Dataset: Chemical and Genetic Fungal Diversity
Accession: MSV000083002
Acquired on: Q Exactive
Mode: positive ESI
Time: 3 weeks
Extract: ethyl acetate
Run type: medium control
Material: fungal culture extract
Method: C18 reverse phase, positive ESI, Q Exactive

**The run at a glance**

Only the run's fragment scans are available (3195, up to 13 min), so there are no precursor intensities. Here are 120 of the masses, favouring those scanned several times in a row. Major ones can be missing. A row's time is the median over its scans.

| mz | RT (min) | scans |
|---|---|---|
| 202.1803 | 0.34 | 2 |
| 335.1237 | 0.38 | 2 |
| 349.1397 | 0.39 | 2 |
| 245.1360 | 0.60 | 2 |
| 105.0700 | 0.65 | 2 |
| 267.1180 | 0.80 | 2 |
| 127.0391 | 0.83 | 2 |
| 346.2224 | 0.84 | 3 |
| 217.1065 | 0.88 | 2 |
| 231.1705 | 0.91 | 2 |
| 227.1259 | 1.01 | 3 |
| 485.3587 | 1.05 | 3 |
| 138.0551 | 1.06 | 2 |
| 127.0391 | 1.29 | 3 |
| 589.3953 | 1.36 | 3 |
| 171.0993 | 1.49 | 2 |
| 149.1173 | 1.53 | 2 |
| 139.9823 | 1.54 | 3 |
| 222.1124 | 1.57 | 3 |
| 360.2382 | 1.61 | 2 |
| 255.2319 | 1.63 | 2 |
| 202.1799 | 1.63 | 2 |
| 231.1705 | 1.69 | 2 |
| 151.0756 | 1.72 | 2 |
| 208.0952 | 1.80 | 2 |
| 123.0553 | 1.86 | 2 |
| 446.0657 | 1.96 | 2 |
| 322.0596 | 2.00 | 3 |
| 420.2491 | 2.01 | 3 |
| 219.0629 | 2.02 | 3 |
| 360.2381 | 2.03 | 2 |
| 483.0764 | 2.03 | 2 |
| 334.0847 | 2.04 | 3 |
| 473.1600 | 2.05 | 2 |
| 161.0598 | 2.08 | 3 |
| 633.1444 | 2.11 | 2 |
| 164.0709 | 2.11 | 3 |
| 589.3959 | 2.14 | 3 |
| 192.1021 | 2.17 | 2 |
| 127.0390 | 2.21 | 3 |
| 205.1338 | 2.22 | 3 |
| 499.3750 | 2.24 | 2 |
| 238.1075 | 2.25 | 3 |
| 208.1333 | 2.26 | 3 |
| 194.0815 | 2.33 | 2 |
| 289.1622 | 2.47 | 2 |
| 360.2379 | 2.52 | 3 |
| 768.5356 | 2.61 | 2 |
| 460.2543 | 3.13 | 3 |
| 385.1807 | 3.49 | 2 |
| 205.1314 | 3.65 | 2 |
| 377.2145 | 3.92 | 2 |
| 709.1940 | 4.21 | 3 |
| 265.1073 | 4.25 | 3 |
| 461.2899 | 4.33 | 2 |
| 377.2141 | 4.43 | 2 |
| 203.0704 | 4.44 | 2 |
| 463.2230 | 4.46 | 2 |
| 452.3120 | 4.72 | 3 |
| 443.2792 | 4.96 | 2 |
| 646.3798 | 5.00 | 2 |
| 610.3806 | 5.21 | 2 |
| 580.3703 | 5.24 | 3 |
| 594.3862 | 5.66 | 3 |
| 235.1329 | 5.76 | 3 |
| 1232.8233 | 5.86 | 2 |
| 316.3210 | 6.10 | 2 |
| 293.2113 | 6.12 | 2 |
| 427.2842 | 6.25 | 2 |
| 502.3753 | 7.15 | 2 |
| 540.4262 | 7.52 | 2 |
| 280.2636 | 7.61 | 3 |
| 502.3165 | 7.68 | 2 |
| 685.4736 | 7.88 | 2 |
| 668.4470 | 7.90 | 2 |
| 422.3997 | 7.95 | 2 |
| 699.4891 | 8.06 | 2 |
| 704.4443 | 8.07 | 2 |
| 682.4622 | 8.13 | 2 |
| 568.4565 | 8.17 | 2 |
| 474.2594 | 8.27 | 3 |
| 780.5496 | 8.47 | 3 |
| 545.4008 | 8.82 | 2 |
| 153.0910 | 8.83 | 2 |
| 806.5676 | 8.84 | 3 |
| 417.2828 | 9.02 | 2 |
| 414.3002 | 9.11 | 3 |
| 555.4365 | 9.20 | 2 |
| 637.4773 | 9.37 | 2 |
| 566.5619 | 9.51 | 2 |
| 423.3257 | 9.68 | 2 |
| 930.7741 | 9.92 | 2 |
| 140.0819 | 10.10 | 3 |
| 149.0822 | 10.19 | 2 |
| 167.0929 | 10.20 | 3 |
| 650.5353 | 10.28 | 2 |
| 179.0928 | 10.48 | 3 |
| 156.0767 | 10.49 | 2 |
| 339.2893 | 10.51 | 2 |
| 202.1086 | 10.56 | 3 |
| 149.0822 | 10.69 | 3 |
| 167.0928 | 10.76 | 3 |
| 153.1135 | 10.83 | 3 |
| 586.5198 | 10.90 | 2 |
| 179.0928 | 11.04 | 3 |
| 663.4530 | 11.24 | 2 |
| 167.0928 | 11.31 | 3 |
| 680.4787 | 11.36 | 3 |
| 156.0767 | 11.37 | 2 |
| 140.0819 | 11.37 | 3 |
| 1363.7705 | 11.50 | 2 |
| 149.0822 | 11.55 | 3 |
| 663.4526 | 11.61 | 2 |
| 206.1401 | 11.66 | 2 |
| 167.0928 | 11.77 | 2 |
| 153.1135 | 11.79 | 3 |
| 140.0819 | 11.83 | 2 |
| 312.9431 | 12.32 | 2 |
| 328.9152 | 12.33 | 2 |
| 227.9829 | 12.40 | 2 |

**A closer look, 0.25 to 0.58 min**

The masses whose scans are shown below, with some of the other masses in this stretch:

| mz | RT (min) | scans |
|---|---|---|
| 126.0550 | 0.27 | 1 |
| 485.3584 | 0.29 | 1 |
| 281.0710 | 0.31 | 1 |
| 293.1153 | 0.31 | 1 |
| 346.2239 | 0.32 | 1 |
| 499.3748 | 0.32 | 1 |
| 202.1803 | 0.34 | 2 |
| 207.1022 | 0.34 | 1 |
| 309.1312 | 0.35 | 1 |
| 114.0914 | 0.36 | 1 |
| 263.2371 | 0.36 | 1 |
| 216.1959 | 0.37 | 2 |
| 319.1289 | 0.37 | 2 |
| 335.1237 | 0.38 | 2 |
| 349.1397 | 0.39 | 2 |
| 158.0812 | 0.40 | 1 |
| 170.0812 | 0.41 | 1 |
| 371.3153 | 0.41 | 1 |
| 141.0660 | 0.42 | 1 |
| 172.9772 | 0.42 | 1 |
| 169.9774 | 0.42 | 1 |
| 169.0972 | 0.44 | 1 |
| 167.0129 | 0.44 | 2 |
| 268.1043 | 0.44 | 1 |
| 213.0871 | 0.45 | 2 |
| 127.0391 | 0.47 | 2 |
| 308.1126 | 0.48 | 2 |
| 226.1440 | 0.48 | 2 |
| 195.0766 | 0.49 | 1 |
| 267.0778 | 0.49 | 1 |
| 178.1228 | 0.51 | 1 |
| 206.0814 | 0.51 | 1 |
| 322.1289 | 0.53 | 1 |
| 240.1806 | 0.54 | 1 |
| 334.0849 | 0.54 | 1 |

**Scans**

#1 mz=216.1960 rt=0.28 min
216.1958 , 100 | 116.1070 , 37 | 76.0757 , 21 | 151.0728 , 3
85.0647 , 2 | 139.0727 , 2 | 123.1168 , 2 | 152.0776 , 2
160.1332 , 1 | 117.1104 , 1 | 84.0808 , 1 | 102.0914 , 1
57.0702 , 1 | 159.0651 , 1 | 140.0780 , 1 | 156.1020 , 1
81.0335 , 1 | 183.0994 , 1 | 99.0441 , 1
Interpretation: C12H26NO2+; most likely C12H25NO2 as [M+H]+. No structure assigned.
Annotated peaks:
76.0757 C3H10NO+
85.0647 C5H9O+
116.1070 C6H14NO+
123.1168 C9H15+
216.1958 C12H26NO2+ precursor

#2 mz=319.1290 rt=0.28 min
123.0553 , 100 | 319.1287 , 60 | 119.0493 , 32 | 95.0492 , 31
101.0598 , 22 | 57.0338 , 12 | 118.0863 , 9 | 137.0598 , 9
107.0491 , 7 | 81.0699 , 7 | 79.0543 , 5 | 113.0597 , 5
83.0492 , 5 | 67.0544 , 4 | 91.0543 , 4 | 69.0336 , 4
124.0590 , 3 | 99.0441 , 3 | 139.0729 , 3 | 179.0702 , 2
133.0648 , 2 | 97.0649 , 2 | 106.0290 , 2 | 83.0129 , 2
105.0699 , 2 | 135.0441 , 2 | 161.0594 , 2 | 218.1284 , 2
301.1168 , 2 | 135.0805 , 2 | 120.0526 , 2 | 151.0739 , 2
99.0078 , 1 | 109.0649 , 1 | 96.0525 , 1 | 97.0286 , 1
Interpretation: Ion formula probably C16H19N2O5+. Another ion of the same compound would help confirm this.
Annotated peaks:
57.0338 C3H5O+
67.0544 C5H7+
79.0543 C6H7+
81.0699 C6H9+
83.0492 C5H7O+
91.0543 C7H7+
95.0492 C6H7O+
101.0598 C5H9O2+
107.0491 C7H7O+
113.0597 C6H9O2+
118.0863 C5H12NO2+
119.0493 C8H7O+
123.0553 C6H7N2O+
137.0598 C8H9O2+
319.1287 C16H19N2O5+ precursor

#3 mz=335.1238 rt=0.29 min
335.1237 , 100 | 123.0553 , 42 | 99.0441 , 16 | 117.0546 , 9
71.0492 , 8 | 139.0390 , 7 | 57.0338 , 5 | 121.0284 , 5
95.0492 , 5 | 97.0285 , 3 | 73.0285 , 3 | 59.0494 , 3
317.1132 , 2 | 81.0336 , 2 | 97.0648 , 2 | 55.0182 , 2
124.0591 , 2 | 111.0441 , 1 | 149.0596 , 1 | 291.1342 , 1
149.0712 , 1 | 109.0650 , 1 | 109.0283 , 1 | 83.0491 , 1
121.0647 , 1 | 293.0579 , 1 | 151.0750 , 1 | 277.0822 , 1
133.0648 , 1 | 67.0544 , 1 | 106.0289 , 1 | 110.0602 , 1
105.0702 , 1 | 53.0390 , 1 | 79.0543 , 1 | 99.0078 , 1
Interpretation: Best formula C16H18N2O6 as [M+H]+; not identified further.
Annotated peaks:
55.0182 C3H3O+
57.0338 C3H5O+
59.0494 C3H7O+
71.0492 C4H7O+
73.0285 C3H5O2+
81.0336 C5H5O+
95.0492 C6H7O+
97.0285 C5H5O2+
97.0648 C6H9O+
99.0441 C5H7O2+
117.0546 C5H9O3+
121.0284 C7H5O2+
123.0553 C6H7N2O+
139.0390 C7H7O3+
317.1132 C16H17N2O5+
335.1237 C16H19N2O6+ precursor

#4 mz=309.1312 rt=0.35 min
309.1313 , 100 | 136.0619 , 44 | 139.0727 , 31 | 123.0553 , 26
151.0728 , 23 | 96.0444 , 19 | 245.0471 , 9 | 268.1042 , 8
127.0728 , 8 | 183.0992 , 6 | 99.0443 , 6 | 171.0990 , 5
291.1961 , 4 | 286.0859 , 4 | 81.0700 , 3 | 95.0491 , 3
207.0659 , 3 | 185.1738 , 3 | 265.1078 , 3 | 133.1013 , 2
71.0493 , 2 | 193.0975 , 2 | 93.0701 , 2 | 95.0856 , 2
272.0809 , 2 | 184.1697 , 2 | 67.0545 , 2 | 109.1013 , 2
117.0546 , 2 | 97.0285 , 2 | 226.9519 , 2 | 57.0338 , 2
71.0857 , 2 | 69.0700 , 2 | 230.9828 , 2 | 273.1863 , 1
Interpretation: Ion formula probably C12H17N6O4+. This scan alone may not settle the call.
Annotated peaks:
67.0545 C5H7+
71.0493 C4H7O+
81.0700 C6H9+
93.0701 C7H9+
95.0491 C6H7O+
95.0856 C7H11+
96.0444 C5H6NO+
97.0285 C5H5O2+
99.0443 C5H7O2+
109.1013 C8H13+
117.0546 C5H9O3+
123.0553 C6H7N2O+
136.0619 C5H6N5+
183.0992 C6H11N6O+
193.0975 C10H13N2O2+
268.1042 C10H14N5O4+
309.1313 C12H17N6O4+ precursor
Candidates for C12H16N6O4 [M+H]+, with the chance of each:
NECA, CCNC(=O)C1OC(n2cnc3c(N)ncnc32)C(O)C1O, p=20%
other, p=80%

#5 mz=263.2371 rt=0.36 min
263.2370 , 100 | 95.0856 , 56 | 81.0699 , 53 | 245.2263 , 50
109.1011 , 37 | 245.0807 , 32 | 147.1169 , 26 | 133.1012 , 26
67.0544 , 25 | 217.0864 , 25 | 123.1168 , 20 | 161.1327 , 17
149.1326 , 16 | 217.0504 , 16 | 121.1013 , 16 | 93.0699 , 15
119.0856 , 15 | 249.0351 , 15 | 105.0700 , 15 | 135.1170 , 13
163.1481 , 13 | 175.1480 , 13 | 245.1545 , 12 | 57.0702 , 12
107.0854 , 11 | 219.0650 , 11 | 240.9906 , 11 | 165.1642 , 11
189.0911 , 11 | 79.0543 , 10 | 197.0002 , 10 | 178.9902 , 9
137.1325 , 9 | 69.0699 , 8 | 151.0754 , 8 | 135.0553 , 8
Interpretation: Composition C18H31O+; not identified further.
Annotated peaks:
57.0702 C4H9+
67.0544 C5H7+
69.0699 C5H9+
79.0543 C6H7+
81.0699 C6H9+
93.0699 C7H9+
95.0856 C7H11+
105.0700 C8H9+
107.0854 C8H11+
109.1011 C8H13+
119.0856 C9H11+
121.1013 C9H13+
123.1168 C9H15+
133.1012 C10H13+
135.1170 C10H15+
137.1325 C10H17+
147.1169 C11H15+
149.1326 C11H17+
161.1327 C12H17+
163.1481 C12H19+
165.1642 C12H21+
175.1480 C13H19+
245.2263 C18H29+
263.2370 C18H31O+ precursor

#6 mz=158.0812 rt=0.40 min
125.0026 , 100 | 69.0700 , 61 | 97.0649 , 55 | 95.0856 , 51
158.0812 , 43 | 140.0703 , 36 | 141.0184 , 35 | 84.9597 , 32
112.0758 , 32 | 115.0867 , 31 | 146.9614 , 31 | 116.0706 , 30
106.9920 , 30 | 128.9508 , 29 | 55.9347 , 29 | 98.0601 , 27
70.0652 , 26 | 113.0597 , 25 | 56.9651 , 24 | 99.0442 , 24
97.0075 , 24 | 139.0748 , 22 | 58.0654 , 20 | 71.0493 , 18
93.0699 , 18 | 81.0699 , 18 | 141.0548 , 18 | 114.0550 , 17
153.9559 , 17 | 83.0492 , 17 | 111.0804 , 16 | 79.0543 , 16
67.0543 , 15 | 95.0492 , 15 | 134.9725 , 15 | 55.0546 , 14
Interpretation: Composition C7H12NO3+; not identified further.

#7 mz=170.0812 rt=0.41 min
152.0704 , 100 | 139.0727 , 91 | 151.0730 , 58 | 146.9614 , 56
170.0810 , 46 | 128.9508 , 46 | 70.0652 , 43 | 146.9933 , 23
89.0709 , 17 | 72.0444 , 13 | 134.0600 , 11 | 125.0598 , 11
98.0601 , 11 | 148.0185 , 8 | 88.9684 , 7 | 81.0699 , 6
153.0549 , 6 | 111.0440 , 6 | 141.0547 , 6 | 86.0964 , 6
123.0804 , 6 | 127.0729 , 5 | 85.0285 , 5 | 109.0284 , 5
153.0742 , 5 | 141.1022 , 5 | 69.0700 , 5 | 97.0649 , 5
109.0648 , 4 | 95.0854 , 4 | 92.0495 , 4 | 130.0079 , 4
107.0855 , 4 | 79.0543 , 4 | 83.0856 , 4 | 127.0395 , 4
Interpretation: Ion formula probably C8H12NO3+.

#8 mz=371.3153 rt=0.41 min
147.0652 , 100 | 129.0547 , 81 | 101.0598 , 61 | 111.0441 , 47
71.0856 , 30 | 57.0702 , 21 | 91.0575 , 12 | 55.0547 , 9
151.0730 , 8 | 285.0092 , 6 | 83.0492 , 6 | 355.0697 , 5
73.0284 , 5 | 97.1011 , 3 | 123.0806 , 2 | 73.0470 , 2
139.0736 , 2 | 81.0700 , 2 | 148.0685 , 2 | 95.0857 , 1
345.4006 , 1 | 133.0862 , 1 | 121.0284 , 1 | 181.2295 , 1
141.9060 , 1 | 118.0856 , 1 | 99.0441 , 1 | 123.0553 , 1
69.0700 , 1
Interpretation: Formula C22H42O4, ion [M+H]+. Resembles Di(2-ethylhexyl) adipate (C(C)CCC(CC)COC(=O)CCCCC(=O)OCC(CC)CCCC) but not peak for peak; possibly an isomer.
Annotated peaks:
55.0547 C4H7+
57.0702 C4H9+
71.0856 C5H11+
83.0492 C5H7O+
101.0598 C5H9O2+
111.0441 C6H7O2+
129.0547 C6H9O3+
147.0652 C6H11O4+

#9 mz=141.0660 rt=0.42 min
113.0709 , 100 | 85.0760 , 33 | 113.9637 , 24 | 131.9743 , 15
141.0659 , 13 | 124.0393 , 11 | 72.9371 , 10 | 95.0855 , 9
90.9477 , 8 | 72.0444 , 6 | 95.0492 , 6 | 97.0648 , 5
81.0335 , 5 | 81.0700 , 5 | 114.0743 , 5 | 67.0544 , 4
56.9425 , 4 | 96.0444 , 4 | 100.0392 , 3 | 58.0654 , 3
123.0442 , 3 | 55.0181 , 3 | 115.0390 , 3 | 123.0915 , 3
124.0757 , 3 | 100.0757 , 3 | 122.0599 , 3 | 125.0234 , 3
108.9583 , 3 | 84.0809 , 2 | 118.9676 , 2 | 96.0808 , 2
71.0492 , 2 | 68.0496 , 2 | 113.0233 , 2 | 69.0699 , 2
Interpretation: C6H9N2O2+; most likely C6H8N2O2 as [M+H]+. No structure assigned.
Annotated peaks:
67.0544 C5H7+
72.0444 C3H6NO+
81.0335 C5H5O+
85.0760 C4H9N2+
113.0709 C5H9N2O+
124.0393 C6H6NO2+
141.0659 C6H9N2O2+ precursor

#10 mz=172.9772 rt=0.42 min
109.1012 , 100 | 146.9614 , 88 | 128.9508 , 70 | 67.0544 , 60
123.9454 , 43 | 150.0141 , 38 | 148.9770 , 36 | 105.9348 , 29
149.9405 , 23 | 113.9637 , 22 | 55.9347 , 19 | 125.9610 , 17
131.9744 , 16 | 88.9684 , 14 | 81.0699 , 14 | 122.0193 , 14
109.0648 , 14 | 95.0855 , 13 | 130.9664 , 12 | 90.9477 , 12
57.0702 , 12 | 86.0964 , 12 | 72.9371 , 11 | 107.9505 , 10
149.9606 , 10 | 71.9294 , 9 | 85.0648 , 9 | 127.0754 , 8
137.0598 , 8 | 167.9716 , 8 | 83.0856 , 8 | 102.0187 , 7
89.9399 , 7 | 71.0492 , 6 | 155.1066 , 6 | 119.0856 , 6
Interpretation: Likely iron adduct ion: FeC4H7NO3+.

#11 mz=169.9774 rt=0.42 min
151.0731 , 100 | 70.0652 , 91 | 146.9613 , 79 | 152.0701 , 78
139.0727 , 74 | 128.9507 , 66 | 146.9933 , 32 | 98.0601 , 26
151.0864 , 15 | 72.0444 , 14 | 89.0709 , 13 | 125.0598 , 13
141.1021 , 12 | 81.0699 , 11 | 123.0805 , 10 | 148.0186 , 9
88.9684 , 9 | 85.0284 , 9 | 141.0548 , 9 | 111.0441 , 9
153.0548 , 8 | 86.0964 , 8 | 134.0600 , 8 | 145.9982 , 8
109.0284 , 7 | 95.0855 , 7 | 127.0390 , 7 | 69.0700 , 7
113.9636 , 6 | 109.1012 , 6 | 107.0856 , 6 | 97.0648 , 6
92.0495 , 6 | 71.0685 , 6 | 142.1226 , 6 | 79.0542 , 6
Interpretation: Likely iron adduct ion: FeC4H6N2O2+. This scan alone may not settle the call.

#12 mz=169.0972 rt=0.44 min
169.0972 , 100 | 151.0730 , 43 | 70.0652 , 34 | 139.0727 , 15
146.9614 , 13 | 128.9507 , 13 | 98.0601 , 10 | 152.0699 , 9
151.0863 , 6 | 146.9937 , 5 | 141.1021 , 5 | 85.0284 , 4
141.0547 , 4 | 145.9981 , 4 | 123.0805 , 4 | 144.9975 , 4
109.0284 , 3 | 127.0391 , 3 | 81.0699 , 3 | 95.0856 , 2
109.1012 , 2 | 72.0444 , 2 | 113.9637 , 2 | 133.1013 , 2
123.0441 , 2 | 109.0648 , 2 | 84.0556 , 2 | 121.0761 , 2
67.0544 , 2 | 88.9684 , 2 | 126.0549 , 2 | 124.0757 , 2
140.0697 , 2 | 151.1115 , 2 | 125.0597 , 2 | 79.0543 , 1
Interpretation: Composition C8H13N2O2+; not identified further.

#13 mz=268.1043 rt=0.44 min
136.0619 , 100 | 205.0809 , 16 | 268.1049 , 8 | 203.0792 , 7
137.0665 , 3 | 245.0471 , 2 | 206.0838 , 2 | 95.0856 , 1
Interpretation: Tentatively Adenosine, Nc1ncnc2c1ncn2C1OC(CO)C(O)C1O or a related isomer (C10H13N5O4, [M+H]+).
Annotated peaks:
136.0619 C5H6N5+
268.1049 C10H14N5O4+ precursor
Candidates for C10H13N5O4 [M+H]+, with the chance of each:
Adenosine, Nc1ncnc2c1ncn2C1OC(CO)C(O)C1O, p=47%
2-(hydroxymethyl)-5-(2-imino-1H-purin-9-yl)oxolane-3,4-diol, N=c1nc2c(c[nH]1)ncn2C1OC(CO)C(O)C1O, p=4%
other, p=49%

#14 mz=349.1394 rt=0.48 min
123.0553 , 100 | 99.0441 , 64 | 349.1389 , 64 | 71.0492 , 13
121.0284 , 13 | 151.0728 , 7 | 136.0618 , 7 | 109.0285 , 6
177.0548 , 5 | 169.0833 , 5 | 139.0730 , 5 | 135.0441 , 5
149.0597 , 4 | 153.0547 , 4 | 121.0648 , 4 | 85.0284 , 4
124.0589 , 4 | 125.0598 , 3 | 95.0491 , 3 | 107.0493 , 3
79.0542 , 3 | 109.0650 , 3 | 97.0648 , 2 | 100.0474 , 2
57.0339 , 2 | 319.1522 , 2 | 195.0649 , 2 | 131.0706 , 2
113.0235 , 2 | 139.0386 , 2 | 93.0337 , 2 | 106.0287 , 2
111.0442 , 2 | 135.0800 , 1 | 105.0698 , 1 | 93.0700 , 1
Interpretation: Ion formula probably C17H21N2O6+.
Annotated peaks:
71.0492 C4H7O+
99.0441 C5H7O2+
109.0285 C6H5O2+
121.0284 C7H5O2+
123.0553 C6H7N2O+
135.0441 C8H7O2+
149.0597 C9H9O2+
177.0548 C10H9O3+
349.1389 C17H21N2O6+ precursor

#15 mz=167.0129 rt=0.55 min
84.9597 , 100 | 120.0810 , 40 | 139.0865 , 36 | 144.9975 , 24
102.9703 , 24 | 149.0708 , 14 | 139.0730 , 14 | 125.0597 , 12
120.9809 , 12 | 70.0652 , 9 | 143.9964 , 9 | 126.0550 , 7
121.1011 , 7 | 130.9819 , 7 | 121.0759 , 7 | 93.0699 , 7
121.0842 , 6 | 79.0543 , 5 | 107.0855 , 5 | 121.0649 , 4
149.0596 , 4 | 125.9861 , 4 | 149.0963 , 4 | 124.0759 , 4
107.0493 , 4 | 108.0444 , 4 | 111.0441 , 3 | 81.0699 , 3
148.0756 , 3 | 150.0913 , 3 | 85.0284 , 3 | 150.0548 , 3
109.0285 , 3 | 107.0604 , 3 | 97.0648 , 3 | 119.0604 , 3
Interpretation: Likely calcium adduct ion: CaC5H7N2O2+. This scan alone may not settle the call.

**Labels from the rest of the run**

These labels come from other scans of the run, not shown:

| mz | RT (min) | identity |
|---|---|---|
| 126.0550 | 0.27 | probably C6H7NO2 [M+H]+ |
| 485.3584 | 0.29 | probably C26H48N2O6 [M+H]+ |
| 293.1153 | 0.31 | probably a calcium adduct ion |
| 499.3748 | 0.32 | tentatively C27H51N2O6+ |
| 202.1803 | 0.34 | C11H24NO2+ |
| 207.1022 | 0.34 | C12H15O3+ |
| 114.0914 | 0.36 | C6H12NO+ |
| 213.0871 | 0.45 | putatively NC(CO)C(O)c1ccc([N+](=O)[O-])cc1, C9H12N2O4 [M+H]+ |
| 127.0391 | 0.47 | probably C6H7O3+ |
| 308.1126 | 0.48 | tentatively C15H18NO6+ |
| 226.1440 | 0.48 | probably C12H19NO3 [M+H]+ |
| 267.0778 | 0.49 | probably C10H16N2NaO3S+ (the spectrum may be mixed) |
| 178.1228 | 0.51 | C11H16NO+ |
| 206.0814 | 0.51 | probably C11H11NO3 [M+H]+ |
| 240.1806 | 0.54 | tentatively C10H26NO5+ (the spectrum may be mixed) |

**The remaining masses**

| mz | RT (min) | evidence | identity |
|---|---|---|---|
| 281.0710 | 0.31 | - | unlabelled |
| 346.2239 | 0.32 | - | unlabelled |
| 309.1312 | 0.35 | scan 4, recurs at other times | tentatively C12H17N6O4+ (perhaps background, or a peak's tail) |
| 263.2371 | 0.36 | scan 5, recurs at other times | C18H31O+ (perhaps background, or a peak's tail) |
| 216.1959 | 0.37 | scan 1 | probably C12H25NO2 [M+H]+ |
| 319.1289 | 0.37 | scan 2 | tentatively C16H19N2O5+ |
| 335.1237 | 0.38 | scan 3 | probably C16H18N2O6 [M+H]+ |
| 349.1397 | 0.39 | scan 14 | tentatively C17H21N2O6+ |
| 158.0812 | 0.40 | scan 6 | probably C7H12NO3+ |
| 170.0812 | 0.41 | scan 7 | tentatively C8H12NO3+ |
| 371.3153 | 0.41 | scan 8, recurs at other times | tentatively Di(2-ethylhexyl) adipate or an isomer, C22H42O4 [M+H]+, usually a lab contaminant (perhaps background, or a peak's tail) |
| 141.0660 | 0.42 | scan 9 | probably C6H8N2O2 [M+H]+ |
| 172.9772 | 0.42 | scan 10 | probably an iron adduct ion |
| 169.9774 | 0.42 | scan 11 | probably an iron adduct ion |
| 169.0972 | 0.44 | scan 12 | probably C8H13N2O2+ |
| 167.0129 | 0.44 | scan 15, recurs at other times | probably a calcium adduct ion (perhaps background, or a peak's tail) |
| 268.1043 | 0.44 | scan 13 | tentatively Adenosine or an isomer, C10H13N5O4 [M+H]+ |
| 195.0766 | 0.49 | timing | probably [M+H-H2O]+ of the molecule that gives 213.0871 (putatively NC(CO)C(O)c1ccc([N+](=O)[O-])cc1) |
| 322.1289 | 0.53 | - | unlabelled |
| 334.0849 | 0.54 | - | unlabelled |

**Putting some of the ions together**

- At 0.45 min, 2 masses probably come from one molecule, putatively NC(CO)C(O)c1ccc([N+](=O)[O-])cc1 (C9H12N2O4): 213.0871 [M+H]+ and 195.0766 [M+H-H2O]+.